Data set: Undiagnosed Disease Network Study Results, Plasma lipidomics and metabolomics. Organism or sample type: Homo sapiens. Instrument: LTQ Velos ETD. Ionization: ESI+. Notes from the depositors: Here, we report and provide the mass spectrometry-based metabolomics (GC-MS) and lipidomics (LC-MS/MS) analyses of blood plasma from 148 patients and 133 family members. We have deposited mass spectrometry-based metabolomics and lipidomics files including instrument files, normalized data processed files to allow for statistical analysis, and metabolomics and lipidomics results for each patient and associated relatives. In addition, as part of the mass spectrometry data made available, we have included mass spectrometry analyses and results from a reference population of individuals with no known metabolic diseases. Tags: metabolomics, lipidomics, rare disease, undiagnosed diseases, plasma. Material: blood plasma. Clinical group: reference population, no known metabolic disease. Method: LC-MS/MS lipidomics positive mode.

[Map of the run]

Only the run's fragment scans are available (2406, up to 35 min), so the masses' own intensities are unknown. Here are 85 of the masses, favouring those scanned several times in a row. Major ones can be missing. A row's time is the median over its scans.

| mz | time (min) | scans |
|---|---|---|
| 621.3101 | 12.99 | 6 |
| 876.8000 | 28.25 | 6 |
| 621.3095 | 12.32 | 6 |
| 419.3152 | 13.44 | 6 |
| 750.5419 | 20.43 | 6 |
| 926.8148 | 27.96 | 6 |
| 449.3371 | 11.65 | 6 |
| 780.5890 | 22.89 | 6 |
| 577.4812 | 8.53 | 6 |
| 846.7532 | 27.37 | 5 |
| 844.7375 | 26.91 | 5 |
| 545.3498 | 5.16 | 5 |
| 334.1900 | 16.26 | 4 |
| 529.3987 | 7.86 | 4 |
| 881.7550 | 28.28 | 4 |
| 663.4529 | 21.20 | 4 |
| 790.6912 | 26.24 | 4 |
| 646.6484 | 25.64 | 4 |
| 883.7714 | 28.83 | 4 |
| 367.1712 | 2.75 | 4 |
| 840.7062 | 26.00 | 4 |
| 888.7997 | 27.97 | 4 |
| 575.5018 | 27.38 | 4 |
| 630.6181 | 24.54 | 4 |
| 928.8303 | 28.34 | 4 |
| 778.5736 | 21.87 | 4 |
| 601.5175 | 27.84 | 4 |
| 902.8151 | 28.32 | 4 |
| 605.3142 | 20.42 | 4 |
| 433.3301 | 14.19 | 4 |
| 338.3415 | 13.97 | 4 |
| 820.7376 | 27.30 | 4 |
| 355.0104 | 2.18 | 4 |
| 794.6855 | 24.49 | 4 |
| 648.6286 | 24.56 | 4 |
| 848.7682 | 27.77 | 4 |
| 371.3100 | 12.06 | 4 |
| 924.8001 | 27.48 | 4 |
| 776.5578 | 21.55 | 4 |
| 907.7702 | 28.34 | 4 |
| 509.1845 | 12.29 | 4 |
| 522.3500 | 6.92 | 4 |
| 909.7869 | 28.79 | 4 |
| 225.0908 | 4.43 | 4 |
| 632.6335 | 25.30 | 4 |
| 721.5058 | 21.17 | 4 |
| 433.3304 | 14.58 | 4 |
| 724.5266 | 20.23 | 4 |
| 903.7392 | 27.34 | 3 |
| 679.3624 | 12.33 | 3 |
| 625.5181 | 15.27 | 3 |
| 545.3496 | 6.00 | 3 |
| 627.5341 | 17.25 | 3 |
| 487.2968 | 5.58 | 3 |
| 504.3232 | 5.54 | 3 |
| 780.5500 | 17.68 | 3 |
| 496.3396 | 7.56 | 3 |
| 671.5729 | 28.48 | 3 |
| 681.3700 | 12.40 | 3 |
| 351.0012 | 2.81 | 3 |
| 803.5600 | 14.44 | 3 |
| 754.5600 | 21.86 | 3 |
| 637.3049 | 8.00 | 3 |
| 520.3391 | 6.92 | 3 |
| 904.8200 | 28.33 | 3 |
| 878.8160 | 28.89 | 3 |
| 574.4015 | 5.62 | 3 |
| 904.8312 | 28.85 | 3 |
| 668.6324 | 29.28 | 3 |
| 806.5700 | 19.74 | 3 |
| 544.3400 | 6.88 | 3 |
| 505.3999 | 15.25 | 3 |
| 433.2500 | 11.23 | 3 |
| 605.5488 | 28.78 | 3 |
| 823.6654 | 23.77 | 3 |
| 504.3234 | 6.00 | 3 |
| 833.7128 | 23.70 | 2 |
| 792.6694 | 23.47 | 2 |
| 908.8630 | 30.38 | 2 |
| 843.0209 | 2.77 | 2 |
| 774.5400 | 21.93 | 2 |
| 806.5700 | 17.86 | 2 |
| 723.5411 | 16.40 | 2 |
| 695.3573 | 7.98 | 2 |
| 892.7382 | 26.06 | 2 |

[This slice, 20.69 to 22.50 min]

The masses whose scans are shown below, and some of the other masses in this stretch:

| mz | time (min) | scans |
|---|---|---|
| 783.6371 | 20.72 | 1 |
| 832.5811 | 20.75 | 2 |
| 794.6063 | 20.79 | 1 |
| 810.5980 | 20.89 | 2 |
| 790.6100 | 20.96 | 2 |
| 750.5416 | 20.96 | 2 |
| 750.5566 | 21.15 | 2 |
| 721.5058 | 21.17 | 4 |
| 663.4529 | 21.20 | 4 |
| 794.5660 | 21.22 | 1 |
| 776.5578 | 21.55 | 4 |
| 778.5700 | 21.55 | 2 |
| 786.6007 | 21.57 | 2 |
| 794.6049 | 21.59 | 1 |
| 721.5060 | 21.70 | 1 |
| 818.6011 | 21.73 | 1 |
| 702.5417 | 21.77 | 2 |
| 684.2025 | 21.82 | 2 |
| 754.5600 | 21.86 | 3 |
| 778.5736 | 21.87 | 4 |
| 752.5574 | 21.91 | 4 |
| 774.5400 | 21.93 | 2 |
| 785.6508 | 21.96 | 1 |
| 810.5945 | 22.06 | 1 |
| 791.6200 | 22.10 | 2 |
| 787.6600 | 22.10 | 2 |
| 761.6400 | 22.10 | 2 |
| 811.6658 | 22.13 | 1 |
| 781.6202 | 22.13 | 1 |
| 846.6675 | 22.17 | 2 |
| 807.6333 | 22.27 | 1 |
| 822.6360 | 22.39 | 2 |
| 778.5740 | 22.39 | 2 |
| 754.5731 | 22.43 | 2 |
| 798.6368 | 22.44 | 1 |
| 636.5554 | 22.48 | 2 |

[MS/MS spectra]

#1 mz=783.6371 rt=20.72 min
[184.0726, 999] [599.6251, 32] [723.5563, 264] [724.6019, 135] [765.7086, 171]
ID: Fragments are those of a sphingomyelin. Mass fits SM 40:3;O2, C45H87N2O6P, as [M+H]+.
Peaks: 184.0726 = C5H15NO4P+; 723.5563 = C42H78NO6P+•; 724.6019 = C43H83NO5P+ loss of C2H5NO

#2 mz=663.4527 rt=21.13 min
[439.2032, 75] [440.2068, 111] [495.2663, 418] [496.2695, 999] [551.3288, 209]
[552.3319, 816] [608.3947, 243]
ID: [M+H]+ of C42H63O4P, probably Tris(2,4-di-tert-butylphenyl)phosphate, CC(C)(C)c1ccc(OP(=O)(Oc2ccc(C(C)(C)C)cc2C(C)(C)C)Oc2ccc(C(C)(C)C)cc2C(C)(C)C)c(C(C)(C)C)c1.

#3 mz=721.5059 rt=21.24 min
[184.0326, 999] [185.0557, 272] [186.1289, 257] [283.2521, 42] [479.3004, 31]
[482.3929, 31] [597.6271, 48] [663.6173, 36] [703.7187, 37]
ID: Tentative composition C38H73O12+. A better scan would help confirm this.

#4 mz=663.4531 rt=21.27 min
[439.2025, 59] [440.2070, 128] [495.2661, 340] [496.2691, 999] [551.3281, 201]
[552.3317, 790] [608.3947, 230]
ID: [M+H]+ of C42H63O4P, probably Tris(2,4-di-tert-butylphenyl)phosphate, CC(C)(C)c1ccc(OP(=O)(Oc2ccc(C(C)(C)C)cc2C(C)(C)C)Oc2ccc(C(C)(C)C)cc2C(C)(C)C)c(C(C)(C)C)c1.

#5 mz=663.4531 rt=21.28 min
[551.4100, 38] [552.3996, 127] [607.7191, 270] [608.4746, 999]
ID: The ion is C42H64O4P+. A better scan would help confirm this.

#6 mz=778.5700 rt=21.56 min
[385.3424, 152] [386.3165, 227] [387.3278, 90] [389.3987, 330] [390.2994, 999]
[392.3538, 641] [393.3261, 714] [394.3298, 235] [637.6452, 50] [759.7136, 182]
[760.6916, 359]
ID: Tentative composition C45H81NO7P+. A better scan would help confirm this.

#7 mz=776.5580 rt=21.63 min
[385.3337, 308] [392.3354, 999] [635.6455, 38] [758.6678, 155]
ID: The ion is C45H79NO7P+. A better scan would help confirm this.

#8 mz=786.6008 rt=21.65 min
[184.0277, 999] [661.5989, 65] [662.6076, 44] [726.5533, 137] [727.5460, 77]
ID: Tentative composition C44H85NO8P+. A better scan would help confirm this. Confidence 0.75.
Peaks: 184.0277 = C8H9O3P+•; 662.6076 = C42H80NO4+; 726.5533 = C42H79O7P+•

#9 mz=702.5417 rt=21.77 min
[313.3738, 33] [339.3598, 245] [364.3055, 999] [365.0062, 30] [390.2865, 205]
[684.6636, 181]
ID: The ion is C39H77NO7P+. A better scan would help confirm this.

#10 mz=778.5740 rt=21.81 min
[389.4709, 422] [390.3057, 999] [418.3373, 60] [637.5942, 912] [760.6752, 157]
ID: C45H81NO7P+; most likely C45H82NO8P as [M+H-H2O]+. No structure assigned.

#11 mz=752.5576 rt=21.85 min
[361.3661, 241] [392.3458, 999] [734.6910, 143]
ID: Tentative composition C43H79NO7P+. A better scan would help confirm this.

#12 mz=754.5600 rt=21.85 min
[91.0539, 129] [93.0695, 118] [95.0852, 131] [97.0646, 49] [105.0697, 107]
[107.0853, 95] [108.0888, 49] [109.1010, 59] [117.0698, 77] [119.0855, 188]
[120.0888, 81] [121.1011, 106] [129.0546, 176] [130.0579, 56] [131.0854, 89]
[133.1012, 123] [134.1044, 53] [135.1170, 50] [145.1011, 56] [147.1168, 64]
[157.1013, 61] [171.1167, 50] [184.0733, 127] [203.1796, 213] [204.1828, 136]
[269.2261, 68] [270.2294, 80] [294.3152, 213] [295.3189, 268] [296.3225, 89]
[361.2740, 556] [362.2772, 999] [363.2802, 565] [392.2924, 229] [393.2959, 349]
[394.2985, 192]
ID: Fragments with one fitting formula: 171.1167 C13H15+, 157.1013 C12H13+, 147.1168 C11H15+, 145.1011 C11H13+, 133.1012 C10H13+, 131.0854 C10H11+, 129.0546 C6H9O3+, 121.1011 C9H13+, 119.0855 C9H11+, 117.0698 C9H9+, 109.1010 C8H13+, 107.0853 C8H11+, 105.0697 C8H9+, 95.0852 C7H11+, 93.0695 C7H9+, 91.0539 C7H7+.

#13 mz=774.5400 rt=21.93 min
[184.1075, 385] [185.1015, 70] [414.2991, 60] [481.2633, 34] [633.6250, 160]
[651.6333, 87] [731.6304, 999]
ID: Tentative composition C43H78NNaO7P+. A better scan would help confirm this. Some main peaks are unassigned, so the spectrum may be mixed.

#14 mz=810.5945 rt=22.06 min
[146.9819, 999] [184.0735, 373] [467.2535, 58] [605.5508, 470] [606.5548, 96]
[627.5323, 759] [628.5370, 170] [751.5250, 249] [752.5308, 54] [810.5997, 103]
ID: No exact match. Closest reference: PC 34:1 ([M+Na]+ 782.5670), shifted by +28.0313 (+C2H4). (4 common, 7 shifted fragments) Likely C44H86NO8P, observed as [M+Na]+. Likely change: C2H4 more (chain two carbons longer, or two methyls). The scaffold is a hypothesis.
Peaks: 146.9819 = C2H5NaO4P+; 467.2535 = C23H41NaO6P+; 605.5508 = C39H73O4+; 751.5250 = C41H77NaO8P+ loss of C3H9N; 810.5997 = C44H86NNaO8P+ precursor

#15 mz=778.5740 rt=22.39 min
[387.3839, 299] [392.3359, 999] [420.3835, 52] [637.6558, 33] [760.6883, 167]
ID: Tentative composition C45H81NO7P+. A better scan would help confirm this.

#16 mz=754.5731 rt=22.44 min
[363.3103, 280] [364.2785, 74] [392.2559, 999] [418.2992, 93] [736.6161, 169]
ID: Tentative composition C43H81NO7P+. A better scan would help confirm this. Confidence 0.70.
Peaks: 392.2559 = C19H39NO5P+

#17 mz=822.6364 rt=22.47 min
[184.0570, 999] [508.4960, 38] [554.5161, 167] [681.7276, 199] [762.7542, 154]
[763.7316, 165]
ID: Tentative composition C48H89NO7P+. A better scan would help confirm this.

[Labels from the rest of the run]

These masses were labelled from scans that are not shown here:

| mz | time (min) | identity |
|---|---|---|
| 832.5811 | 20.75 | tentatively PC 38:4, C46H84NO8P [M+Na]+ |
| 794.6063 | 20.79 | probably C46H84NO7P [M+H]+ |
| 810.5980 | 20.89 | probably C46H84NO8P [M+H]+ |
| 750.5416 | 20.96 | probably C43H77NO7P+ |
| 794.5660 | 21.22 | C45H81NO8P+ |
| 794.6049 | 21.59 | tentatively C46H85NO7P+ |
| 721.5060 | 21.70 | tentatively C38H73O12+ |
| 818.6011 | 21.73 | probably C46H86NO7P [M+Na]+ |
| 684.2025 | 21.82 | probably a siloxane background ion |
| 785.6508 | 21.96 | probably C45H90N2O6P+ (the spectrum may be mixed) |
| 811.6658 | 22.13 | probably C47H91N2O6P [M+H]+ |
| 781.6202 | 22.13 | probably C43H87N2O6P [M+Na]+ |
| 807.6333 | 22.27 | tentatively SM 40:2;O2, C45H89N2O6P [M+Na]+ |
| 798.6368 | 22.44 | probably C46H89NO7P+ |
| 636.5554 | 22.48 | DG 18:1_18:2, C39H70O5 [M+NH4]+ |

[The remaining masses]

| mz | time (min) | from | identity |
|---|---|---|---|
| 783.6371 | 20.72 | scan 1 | SM 40:3;O2, C45H87N2O6P [M+H]+ |
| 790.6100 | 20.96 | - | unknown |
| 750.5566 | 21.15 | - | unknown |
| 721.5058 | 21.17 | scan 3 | tentatively C38H73O12+ |
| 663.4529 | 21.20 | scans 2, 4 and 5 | likely Tris(2,4-di-tert-butylphenyl)phosphate, C42H63O4P [M+H]+, usually a lab contaminant |
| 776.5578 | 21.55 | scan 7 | probably C45H79NO7P+ |
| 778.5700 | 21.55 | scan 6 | tentatively C45H81NO7P+ |
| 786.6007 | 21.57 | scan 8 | tentatively C44H85NO8P+ |
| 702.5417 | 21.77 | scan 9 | probably C39H77NO7P+ |
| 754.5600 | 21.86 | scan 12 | unknown |
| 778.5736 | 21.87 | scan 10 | probably C45H82NO8P [M+H-H2O]+ |
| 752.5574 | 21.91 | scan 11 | tentatively C43H79NO7P+ |
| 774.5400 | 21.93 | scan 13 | tentatively C43H78NNaO7P+ (the spectrum may be mixed) |
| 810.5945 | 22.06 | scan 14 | probably C44H86NO8P [M+Na]+ |
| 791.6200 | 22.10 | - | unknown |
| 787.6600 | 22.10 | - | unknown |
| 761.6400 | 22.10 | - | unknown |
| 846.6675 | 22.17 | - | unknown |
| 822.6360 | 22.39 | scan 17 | tentatively C48H89NO7P+ |
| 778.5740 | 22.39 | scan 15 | tentatively C45H81NO7P+ |
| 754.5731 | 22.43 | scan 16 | tentatively C43H81NO7P+ |